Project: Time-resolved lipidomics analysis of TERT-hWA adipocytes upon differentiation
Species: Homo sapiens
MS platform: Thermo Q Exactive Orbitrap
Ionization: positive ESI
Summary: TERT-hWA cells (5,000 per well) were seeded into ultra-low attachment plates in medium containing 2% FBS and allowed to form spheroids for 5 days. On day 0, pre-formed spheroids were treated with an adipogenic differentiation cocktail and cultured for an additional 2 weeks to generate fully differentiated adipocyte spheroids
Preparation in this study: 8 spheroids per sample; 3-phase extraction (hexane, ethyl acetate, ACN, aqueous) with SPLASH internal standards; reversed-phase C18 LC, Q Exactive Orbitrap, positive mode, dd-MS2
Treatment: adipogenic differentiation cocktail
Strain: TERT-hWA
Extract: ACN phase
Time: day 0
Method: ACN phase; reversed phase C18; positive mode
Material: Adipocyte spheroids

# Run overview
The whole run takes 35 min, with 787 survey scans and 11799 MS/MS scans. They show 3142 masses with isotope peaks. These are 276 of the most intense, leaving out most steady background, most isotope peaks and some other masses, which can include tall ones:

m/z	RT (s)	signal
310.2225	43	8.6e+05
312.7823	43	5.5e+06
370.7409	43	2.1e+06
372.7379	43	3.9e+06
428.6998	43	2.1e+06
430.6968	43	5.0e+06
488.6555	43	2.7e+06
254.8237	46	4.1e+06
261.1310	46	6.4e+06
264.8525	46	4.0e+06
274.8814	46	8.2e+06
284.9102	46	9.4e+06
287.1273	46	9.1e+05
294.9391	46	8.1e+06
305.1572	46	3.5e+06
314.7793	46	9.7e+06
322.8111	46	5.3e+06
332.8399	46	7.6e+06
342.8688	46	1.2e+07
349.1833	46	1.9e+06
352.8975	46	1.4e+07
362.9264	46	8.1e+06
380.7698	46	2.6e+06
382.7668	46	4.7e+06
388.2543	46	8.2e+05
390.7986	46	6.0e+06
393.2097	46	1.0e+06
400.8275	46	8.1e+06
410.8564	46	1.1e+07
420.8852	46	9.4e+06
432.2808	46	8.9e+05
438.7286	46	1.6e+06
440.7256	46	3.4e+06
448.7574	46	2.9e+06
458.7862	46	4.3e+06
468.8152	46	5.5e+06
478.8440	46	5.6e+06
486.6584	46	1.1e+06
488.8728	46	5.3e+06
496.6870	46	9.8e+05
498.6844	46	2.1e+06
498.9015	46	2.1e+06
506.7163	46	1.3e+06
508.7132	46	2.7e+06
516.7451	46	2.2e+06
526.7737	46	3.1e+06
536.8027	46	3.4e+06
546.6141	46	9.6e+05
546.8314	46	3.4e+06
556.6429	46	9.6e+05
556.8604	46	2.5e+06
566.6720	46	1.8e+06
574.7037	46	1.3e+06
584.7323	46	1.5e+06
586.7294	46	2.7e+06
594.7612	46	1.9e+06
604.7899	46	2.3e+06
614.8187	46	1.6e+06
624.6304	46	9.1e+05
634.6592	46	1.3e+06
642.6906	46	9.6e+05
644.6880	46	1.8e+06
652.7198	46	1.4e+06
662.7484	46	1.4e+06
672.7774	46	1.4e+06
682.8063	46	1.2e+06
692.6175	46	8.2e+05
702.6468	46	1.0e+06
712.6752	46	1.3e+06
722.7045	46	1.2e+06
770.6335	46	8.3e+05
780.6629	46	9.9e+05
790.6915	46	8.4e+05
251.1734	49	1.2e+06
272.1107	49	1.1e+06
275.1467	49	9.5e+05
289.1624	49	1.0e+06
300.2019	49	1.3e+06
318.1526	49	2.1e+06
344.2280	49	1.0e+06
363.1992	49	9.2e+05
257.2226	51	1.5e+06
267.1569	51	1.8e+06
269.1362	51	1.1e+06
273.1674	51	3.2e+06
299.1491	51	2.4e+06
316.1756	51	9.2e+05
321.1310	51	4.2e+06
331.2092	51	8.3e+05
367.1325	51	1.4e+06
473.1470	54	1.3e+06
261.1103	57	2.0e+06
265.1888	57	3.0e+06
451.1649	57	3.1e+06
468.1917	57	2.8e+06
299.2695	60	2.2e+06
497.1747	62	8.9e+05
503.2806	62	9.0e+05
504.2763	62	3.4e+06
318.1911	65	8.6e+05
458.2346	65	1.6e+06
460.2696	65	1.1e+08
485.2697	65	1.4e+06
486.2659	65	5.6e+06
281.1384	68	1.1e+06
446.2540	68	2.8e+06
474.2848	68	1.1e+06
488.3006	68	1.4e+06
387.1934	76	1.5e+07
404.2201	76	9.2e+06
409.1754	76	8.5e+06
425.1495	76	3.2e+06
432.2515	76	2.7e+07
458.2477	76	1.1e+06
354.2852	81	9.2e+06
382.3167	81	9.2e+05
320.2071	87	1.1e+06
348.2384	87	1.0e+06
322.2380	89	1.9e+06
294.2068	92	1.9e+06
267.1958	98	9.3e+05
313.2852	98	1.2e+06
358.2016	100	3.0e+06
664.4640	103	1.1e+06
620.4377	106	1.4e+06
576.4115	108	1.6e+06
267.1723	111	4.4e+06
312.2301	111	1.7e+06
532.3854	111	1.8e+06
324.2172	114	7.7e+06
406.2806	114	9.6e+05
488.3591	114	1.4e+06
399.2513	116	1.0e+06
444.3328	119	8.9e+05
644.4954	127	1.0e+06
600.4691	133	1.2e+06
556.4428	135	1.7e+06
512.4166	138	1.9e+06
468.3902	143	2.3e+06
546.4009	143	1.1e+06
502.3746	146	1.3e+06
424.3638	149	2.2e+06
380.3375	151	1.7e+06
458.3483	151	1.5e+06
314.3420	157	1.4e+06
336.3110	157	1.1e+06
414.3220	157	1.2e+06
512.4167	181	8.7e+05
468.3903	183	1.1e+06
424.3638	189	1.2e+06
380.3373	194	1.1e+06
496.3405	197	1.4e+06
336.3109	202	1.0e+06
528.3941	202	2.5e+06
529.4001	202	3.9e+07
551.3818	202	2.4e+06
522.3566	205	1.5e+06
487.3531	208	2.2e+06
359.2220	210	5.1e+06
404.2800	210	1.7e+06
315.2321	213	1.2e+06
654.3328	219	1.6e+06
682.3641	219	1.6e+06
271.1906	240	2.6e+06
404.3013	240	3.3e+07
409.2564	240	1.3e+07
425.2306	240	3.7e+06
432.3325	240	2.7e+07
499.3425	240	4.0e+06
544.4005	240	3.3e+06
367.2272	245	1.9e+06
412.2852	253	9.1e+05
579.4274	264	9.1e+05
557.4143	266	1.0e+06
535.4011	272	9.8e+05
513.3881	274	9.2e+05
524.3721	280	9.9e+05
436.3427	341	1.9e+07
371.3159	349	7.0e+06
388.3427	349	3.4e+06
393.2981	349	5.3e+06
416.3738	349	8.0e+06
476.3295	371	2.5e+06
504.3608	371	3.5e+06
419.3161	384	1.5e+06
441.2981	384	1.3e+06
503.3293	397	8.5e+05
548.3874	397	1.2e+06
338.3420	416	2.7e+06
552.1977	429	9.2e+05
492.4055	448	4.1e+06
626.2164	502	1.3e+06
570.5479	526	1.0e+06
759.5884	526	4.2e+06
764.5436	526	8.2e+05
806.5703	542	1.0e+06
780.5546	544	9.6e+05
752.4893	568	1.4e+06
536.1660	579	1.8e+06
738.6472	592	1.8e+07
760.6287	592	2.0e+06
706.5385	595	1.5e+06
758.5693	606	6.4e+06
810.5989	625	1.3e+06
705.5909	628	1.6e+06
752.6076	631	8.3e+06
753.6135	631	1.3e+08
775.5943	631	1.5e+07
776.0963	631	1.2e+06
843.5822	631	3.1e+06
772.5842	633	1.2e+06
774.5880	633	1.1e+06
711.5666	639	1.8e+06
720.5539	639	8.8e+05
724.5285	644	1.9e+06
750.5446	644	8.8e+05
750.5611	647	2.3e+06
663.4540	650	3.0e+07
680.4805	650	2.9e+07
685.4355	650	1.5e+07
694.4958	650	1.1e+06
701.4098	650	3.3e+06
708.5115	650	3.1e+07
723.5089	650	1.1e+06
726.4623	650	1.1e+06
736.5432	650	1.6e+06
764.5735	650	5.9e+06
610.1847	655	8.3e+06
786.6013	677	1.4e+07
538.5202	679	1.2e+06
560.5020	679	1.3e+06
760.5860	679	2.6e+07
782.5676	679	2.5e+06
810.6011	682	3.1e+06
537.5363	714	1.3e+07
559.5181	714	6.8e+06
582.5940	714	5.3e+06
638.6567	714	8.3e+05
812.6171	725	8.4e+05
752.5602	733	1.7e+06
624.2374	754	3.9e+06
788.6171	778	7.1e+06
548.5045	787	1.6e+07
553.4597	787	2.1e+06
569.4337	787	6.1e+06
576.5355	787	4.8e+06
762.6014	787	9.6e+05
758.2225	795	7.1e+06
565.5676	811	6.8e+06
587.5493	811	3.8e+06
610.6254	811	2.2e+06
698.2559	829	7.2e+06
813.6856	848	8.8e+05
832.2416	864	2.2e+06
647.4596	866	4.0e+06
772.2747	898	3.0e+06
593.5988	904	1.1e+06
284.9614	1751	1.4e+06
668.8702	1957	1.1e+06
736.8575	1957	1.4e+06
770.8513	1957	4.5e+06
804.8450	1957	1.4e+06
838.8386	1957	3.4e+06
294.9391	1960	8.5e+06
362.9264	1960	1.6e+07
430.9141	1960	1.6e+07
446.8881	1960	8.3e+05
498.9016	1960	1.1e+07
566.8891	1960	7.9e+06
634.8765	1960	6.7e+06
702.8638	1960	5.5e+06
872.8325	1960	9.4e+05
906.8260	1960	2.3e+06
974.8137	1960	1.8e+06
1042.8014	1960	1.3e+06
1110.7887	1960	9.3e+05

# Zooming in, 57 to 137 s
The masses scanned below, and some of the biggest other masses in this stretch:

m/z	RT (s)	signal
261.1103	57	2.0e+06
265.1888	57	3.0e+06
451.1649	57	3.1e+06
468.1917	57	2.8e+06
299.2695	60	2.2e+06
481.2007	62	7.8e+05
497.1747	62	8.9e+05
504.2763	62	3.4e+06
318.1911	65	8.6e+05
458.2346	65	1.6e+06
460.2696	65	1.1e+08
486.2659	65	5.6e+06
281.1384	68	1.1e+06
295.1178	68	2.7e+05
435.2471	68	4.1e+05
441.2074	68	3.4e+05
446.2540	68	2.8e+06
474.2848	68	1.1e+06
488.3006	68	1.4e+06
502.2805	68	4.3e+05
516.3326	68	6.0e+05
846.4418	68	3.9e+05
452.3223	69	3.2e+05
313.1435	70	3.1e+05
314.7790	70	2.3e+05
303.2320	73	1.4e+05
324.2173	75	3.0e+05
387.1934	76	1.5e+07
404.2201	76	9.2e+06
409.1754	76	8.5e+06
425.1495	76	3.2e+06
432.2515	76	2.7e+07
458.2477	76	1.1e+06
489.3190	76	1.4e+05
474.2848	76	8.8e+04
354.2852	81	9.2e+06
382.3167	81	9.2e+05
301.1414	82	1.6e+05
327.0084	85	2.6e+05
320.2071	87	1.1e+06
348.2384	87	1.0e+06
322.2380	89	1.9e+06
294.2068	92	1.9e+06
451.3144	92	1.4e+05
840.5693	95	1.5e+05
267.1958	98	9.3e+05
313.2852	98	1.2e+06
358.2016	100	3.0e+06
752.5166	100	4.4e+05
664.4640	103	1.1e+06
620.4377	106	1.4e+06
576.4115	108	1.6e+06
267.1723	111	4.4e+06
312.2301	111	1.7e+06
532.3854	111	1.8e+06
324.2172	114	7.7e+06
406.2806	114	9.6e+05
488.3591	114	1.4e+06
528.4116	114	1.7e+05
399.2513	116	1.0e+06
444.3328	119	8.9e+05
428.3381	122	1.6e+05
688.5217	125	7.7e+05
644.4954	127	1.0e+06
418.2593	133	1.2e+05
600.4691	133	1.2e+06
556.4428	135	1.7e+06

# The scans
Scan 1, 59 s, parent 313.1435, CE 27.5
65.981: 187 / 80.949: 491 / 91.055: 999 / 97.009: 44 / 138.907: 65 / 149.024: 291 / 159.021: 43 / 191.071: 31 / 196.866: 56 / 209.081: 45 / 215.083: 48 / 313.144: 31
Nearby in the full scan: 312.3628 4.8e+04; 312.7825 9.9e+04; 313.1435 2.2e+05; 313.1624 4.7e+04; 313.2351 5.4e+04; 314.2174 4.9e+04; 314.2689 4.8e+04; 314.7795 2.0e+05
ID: [M+H]+ of C19H20O4; a weak lead is Benzyl butyl phthalate, CCCCOC(=O)c1ccccc1C(=O)OCc1ccccc1 or something close to it. The spectrum may be mixed.
Structure candidates for C19H20O4 [M+H]+, most likely first: Benzyl butyl phthalate, CCCCOC(=O)c1ccccc1C(=O)OCc1ccccc1, p=0.39; not listed, p=0.61
Annotated peaks: 91.055 C7H7+; 149.024 C8H5O3+; 209.081 C11H13O4+; 313.144 C19H21O4+ (precursor)

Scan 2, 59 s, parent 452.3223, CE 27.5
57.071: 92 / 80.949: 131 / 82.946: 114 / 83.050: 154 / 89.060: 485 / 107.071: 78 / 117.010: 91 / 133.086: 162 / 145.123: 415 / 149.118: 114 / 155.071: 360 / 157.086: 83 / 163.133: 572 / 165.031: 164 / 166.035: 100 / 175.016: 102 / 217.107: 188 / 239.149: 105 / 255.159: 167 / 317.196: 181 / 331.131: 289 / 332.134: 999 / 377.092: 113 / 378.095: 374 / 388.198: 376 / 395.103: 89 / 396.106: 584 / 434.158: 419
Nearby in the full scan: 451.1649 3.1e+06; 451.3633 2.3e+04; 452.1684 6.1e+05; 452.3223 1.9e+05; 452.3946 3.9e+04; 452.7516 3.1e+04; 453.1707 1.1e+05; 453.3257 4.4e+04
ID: Ion formula C22H46NO8+; adduct and structure open. Much of the strong signal is not assigned to this ion. The spectrum may be mixed.

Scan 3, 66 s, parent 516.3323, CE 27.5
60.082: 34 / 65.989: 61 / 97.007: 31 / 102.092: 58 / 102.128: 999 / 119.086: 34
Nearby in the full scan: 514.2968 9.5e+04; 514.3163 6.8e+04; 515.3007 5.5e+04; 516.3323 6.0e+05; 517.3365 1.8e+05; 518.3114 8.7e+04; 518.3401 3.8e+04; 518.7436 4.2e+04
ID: Candidate ion formulas, none certain: C30H46NO6+, score 0.65. Under C30H46NO6+: assigned product ions: 102.128 C6H16N+, 102.092 C5H12NO+.

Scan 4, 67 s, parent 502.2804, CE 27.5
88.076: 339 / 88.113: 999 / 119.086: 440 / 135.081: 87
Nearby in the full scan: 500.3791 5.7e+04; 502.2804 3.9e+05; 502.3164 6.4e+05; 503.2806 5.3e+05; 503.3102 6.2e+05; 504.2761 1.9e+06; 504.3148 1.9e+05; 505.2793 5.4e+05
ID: Small ions: 135.081 C9H11O+, 119.086 C9H11+, 88.113 C5H14N+, 88.076 C4H10NO+. The spectrum may be mixed.

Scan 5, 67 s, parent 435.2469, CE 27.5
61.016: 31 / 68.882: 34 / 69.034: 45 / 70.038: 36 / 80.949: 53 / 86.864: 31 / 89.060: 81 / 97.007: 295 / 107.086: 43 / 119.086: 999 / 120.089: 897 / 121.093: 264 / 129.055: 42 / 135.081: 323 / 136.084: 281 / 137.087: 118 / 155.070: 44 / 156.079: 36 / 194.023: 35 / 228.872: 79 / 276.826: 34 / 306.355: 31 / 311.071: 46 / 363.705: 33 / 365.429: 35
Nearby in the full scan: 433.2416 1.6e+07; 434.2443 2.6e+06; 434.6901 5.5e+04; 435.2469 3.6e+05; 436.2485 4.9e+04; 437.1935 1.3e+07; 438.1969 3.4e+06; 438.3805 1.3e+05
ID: Small ions: 135.081 C9H11O+, 119.086 C9H11+, 89.060 C4H9O2+.

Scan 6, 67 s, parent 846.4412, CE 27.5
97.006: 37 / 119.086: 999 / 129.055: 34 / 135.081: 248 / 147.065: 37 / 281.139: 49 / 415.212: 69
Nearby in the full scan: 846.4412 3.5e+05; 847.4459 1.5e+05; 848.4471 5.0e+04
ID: Small ions: 135.081 C9H11O+, 119.086 C9H11+.

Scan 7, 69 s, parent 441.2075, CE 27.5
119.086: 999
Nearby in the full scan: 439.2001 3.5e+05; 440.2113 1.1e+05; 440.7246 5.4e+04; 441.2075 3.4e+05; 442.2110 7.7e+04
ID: Candidate ion formulas, none certain: C17H33N2O11+, score 0.10. Small ions: 119.086 C9H11+.

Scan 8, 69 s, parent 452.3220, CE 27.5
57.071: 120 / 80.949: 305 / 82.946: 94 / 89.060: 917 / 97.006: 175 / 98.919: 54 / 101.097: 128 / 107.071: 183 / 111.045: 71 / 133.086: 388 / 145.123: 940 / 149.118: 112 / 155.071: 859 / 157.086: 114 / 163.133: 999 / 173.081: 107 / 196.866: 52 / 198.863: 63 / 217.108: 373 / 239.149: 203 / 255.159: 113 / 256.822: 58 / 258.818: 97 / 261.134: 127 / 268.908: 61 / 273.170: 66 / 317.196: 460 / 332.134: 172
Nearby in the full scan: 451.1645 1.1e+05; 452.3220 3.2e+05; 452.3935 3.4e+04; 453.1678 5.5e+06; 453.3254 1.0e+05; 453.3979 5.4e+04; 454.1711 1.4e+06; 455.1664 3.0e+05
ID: Likely Bis[2-(2-butoxyethoxy)ethyl] hexandioate, CCCCOCCOCCOC(=O)CCCCC(=O)OCCOCCOCCCC (C22H42O8, [M+NH4]+).
Structure candidates for C22H42O8 [M+NH4]+, most likely first: Bis[2-(2-butoxyethoxy)ethyl] hexandioate, CCCCOCCOCCOC(=O)CCCCC(=O)OCCOCCOCCCC, p=0.71; not listed, p=0.29
Annotated peaks: 57.071 C4H9+ (piece *CCCC); 89.060 C4H9O2+; 101.097 C6H13O+ (piece *CCOCCCC); 107.071 C4H11O3+; 111.045 C6H7O2+; 133.086 C6H13O3+; 145.123 C8H17O2+ (piece *CCOCCOCCCC); 149.118 C7H17O3+; 155.071 C8H11O3+; 157.086 C8H13O3+; 163.133 C8H19O3+ (piece *OCCOCCOCCCC); 173.081 C8H13O4+; 217.108 C10H17O5+; 239.149 C10H23O6+

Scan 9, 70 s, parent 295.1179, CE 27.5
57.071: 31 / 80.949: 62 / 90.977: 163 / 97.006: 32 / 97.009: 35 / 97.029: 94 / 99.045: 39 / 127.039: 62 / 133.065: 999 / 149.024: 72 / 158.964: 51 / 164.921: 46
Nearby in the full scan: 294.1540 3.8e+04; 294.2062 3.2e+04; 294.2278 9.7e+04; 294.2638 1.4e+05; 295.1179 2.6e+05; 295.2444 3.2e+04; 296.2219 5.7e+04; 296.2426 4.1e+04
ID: Candidate ion formulas, none certain: C15H19O6+, score 0.64. The first would be C15H18O6 as [M+H]+. Under C15H19O6+: peaks explained: 149.024 C8H5O3+, 133.065 C9H9O+, 127.039 C6H7O3+, 97.029 C5H5O2+. Losses from the precursor: C6H10O5 to 133.065.

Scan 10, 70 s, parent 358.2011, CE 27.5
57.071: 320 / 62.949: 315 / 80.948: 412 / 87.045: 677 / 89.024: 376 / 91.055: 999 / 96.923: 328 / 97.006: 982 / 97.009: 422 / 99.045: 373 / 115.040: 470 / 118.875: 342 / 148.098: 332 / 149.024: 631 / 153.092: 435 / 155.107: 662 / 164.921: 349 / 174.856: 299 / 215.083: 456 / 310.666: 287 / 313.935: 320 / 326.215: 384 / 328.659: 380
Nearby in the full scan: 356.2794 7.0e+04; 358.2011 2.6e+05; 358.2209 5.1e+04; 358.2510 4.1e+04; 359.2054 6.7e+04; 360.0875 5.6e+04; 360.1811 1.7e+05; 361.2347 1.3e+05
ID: Tentative composition C21H28NO4+. This scan alone may not settle the call. Much of the strong signal is not assigned to this ion.

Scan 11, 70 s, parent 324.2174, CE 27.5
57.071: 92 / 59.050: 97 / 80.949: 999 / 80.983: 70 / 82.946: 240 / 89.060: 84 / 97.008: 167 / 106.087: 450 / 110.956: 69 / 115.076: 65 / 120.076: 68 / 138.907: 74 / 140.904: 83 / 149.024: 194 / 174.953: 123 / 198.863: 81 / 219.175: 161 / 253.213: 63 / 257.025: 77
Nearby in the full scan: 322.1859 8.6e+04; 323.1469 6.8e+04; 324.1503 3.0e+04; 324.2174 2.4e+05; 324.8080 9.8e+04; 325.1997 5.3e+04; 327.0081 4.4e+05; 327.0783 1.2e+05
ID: Tentative composition C18H30NO4+. Much of the strong signal is not assigned to this ion.

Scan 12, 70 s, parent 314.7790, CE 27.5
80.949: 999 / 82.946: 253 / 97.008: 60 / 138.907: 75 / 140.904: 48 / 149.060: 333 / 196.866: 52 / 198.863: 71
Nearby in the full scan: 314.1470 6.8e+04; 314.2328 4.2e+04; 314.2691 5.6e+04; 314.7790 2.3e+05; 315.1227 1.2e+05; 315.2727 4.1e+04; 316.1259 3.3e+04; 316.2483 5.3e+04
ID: Reads as inorganic or metal-containing ion.

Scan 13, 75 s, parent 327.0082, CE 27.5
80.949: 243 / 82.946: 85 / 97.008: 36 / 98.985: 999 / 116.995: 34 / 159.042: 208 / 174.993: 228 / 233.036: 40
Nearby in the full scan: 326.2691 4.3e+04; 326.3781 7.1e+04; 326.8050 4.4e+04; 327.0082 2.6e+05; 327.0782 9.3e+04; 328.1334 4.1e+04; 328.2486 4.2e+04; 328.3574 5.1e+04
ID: Tentative composition C9H19Cl3O4P+.

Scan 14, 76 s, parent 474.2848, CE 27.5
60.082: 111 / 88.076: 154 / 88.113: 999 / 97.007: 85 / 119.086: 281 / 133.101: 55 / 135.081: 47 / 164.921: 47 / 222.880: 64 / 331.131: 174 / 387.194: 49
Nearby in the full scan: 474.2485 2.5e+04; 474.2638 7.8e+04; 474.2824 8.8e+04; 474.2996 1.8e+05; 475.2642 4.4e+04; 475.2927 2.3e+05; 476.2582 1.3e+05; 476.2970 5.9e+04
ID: Small ions: 133.101 C10H13+, 119.086 C9H11+, 88.113 C5H14N+. The spectrum may be mixed.

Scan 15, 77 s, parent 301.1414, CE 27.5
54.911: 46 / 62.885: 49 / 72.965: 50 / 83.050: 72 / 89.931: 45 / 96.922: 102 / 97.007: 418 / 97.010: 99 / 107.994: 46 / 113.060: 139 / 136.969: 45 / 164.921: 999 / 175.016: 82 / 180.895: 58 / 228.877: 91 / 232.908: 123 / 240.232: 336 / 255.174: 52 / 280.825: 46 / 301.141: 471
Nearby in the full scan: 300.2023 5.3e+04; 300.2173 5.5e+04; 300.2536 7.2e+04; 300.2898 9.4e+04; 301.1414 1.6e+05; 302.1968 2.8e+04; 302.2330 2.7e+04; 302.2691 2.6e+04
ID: Tentative composition C16H22NaO4+. This scan alone may not settle the call. Much of the strong signal is not assigned to this ion.

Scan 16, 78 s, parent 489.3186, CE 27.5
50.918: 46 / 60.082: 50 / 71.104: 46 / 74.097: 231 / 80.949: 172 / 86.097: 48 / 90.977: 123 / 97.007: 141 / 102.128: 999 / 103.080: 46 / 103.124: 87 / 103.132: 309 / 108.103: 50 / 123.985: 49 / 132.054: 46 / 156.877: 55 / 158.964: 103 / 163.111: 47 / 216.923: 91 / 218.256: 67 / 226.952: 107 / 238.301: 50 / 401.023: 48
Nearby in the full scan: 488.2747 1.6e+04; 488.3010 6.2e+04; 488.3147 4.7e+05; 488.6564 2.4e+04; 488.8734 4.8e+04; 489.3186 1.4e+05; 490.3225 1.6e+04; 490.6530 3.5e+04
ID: Tentative composition C24H50KO7+. Another ion of the same compound would help confirm this. Much of the strong signal is not assigned to this ion.

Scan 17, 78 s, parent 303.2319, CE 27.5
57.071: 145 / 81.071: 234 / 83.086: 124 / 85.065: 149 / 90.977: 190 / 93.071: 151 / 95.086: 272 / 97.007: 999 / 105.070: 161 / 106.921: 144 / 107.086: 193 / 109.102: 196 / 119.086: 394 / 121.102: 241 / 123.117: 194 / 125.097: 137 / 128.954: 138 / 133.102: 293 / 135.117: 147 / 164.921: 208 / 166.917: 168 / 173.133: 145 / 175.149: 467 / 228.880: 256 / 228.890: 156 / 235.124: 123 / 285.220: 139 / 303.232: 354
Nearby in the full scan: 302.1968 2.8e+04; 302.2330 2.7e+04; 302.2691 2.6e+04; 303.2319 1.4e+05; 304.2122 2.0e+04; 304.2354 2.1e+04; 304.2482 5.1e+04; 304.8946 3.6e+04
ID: Ion formula C20H31O2+; adduct and structure open.
Annotated peaks: 57.071 C4H9+; 81.071 C6H9+; 83.086 C6H11+; 85.065 C5H9O+; 93.071 C7H9+; 95.086 C7H11+; 105.070 C8H9+; 107.086 C8H11+; 109.102 C8H13+; 119.086 C9H11+; 121.102 C9H13+; 123.117 C9H15+; 125.097 C8H13O+; 133.102 C10H13+; 135.117 C10H15+; 173.133 C13H17+; 175.149 C13H19+; 303.232 C20H31O2+ (precursor)

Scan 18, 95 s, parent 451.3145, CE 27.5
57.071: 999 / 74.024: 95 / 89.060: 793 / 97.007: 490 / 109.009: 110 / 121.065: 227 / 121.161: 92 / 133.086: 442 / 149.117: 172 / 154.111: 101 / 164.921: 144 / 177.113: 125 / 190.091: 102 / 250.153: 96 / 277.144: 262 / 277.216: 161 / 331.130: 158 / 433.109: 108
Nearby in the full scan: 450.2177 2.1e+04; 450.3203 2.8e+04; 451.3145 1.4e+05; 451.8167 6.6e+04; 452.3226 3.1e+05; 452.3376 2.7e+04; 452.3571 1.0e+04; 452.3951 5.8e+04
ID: Small ions: 149.117 C7H17O3+, 133.086 C6H13O3+, 121.065 C8H9O+, 89.060 C4H9O2+, 74.024 C2H4NO2+.

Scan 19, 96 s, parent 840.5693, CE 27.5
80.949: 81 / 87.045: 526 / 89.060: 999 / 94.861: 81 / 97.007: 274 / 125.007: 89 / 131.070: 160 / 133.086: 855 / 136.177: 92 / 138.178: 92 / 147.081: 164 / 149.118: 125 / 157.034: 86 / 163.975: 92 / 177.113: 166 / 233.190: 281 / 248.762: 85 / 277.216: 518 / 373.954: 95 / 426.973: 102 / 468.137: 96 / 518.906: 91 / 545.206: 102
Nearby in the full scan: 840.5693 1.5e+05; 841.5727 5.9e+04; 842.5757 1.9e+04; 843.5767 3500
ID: Likely Triton X-100.14, CC(C)(C)CC(C)(C)c1ccc(OCCOCCOCCOCCOCCOCCOCCOCCOCCOCCOCCOCCOCCOCCO)cc1 (C42H78O15, [M+NH4]+).
Structure candidates for C42H78O15 [M+NH4]+, most likely first: Triton X-100.14, CC(C)(C)CC(C)(C)c1ccc(OCCOCCOCCOCCOCCOCCOCCOCCOCCOCCOCCOCCOCCOCCO)cc1, p=0.71; CCCCCCCCc1ccc(OCCOCCOCCOCCOCCOCCOCCOCCOCCOCCOCCOCCOCCOCCO)cc1, p=0.03; not listed, p=0.26
Annotated peaks: 87.045 C4H7O2+; 89.060 C4H9O2+ (piece *CCOCCO); 131.070 C6H11O3+; 133.086 C6H13O3+ (piece *CCOCCOCCO); 147.081 C10H11O+; 149.118 C7H17O3+; 177.113 C8H17O4+ (piece *CCOCCOCCOCCO); 233.190 C16H25O+ (piece *CCOc1ccc(C(C)(C)CC(C)(C)C)cc1); 277.216 C18H29O2+ (piece *CCOCCOc1ccc(C(C)(C)CC(C)(C)C)cc1)

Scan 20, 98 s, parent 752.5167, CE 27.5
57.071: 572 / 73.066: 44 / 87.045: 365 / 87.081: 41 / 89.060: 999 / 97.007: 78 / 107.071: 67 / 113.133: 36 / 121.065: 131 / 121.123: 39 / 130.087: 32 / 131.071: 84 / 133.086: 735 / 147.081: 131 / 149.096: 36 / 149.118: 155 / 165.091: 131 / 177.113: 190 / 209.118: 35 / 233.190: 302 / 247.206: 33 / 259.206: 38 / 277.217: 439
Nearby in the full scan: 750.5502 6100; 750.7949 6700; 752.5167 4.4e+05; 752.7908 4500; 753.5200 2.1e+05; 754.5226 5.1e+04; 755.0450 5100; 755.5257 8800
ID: Likely CC(C)(C)CC(C)(C)c1ccc(OCCOCCOCCOCCOCCOCCOCCOCCOCCOCCOCCOCCO)cc1 (C38H70O13, [M+NH4]+). Class: Benzene and substituted derivatives.
Structure candidates for C38H70O13 [M+NH4]+, most likely first: CC(C)(C)CC(C)(C)c1ccc(OCCOCCOCCOCCOCCOCCOCCOCCOCCOCCOCCOCCO)cc1, p=0.74; CCCCCCCCc1ccc(OCCOCCOCCOCCOCCOCCOCCOCCOCCOCCOCCOCCO)cc1, p=0.04; not listed, p=0.22
Annotated peaks: 57.071 C4H9+ (piece *C(C)(C)C); 73.066 C4H9O+; 87.045 C4H7O2+; 87.081 C5H11O+; 89.060 C4H9O2+ (piece *CCOCCO); 107.071 C4H11O3+ (piece *OCCOCCO); 121.065 C8H9O+; 131.071 C6H11O3+; 133.086 C6H13O3+ (piece *CCOCCOCCO); 147.081 C10H11O+; 149.118 C7H17O3+; 165.091 C10H13O2+; 177.113 C8H17O4+ (piece *CCOCCOCCOCCO); 233.190 C16H25O+ (piece *CCOc1ccc(C(C)(C)CC(C)(C)C)cc1); 277.217 C18H29O2+ (piece *CCOCCOc1ccc(C(C)(C)CC(C)(C)C)cc1)

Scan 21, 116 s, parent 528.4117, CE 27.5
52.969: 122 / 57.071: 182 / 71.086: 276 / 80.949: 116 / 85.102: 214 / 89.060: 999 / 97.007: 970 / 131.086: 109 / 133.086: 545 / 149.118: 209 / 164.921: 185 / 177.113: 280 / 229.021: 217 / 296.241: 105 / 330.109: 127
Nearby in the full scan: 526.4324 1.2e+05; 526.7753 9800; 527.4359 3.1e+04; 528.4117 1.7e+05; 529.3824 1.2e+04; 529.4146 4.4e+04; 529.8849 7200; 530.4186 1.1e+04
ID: [M+NH4]+ of C26H54O9; a weak lead is CCCCCCCCCCOCCOCCOCCOCCOCCOCCOCCOCCO or something close to it.
Annotated peaks: 57.071 C4H9+; 71.086 C5H11+; 85.102 C6H13+; 89.060 C4H9O2+; 131.086 C10H11+; 133.086 C6H13O3+; 149.118 C7H17O3+; 177.113 C8H17O4+

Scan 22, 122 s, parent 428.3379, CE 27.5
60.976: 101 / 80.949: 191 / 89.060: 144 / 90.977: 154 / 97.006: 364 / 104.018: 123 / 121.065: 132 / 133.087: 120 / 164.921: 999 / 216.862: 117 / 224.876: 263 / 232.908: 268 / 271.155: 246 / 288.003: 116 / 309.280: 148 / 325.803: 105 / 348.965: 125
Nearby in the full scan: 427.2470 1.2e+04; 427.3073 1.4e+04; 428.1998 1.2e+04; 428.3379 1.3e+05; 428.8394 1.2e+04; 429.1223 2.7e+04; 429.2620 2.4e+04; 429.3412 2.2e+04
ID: Small ions: 133.087 C6H13O3+, 121.065 C8H9O+, 89.060 C4H9O2+.

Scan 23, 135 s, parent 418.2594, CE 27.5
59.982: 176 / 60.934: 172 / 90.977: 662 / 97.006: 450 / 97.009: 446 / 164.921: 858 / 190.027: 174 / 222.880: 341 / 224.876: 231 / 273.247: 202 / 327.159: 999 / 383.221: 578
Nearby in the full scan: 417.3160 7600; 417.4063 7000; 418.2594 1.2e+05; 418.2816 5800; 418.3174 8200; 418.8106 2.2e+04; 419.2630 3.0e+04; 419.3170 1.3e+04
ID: Ion formula C24H36NO5+; adduct and structure open. Another ion of the same compound would help confirm this. Much of the strong signal is not assigned to this ion.

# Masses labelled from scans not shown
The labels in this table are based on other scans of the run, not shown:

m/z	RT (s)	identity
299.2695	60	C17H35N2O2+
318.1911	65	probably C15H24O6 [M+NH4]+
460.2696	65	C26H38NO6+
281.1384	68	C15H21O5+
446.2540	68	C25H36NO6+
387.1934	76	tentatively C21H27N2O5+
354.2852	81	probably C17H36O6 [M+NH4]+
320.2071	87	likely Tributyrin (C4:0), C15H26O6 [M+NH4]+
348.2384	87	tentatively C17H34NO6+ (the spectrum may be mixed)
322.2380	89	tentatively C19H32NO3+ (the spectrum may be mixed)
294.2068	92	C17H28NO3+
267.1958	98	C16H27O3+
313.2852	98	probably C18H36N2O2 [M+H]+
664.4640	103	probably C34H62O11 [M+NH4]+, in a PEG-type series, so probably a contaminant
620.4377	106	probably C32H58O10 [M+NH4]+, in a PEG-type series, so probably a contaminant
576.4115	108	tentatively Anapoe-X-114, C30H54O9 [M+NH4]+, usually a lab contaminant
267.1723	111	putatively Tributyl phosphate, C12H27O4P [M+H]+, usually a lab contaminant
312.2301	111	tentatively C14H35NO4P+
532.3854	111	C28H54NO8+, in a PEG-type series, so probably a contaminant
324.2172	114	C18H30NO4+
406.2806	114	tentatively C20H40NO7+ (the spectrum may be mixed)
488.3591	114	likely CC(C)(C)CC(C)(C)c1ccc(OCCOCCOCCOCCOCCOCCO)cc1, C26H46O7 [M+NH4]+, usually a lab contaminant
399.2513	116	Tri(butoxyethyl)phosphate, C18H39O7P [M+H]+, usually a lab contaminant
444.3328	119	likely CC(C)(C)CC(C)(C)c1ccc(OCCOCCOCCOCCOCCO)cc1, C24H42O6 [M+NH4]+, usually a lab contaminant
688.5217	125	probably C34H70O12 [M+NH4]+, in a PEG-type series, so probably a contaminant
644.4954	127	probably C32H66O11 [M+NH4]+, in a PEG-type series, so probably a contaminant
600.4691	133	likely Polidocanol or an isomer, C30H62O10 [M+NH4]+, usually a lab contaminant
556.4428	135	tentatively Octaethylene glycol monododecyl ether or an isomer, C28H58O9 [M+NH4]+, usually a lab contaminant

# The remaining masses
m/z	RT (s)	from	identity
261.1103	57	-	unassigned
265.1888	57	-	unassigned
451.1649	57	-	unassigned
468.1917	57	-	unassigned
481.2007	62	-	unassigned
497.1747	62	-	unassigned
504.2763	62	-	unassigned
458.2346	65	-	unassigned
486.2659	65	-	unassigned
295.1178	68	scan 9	unassigned
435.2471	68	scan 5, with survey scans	probably an isotope peak of 432.2385
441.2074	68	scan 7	unassigned
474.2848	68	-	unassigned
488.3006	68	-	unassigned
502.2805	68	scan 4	unassigned
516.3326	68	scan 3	unassigned
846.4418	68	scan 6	unassigned
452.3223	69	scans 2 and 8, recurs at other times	likely Bis[2-(2-butoxyethoxy)ethyl] hexandioate, C22H42O8 [M+NH4]+, usually a lab contaminant (perhaps background, or a peak's tail)
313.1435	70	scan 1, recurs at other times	tentatively Benzyl butyl phthalate or an isomer, C19H20O4 [M+H]+ (the spectrum may be mixed), usually a lab contaminant (perhaps background, or a peak's tail)
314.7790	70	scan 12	probably an inorganic or metal-containing ion
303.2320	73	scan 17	C20H31O2+
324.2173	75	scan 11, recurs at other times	tentatively C18H30NO4+ (the spectrum may be mixed) (perhaps background, or a peak's tail)
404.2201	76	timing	probably [M+NH4]+ of the molecule that gives 387.1934 (tentatively C21H26N2O5)
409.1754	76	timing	probably [M+Na]+ of the molecule that gives 387.1934 (tentatively C21H26N2O5)
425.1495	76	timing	probably [M+K]+ of the molecule that gives 387.1934 (tentatively C21H26N2O5)
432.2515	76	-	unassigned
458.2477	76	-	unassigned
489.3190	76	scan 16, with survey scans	probably an isotope peak of 488.3148, and not the ion that its scan alone suggests
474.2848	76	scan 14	unassigned
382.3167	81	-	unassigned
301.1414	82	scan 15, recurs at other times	tentatively C16H22NaO4+ (the spectrum may be mixed) (perhaps background, or a peak's tail)
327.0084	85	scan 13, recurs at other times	tentatively C9H19Cl3O4P+ (perhaps background, or a peak's tail)
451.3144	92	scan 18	unassigned
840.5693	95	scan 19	likely Triton X-100.14, C42H78O15 [M+NH4]+, usually a lab contaminant
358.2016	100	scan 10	tentatively C21H28NO4+ (the spectrum may be mixed)
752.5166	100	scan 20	likely CC(C)(C)CC(C)(C)c1ccc(OCCOCCOCCOCCOCCOCCOCCOCCOCCOCCOCCOCCO)cc1, C38H70O13 [M+NH4]+, usually a lab contaminant
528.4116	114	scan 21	tentatively CCCCCCCCCCOCCOCCOCCOCCOCCOCCOCCOCCO or an isomer, C26H54O9 [M+NH4]+, usually a lab contaminant
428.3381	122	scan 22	unassigned
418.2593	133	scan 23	probably C24H36NO5+ (the spectrum may be mixed)

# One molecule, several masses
- At 76 s, 4 masses probably come from one molecule, C21H26N2O5: 387.1934 [M+H]+, 409.1754 [M+Na]+, 404.2201 [M+NH4]+ and 425.1495 [M+K]+.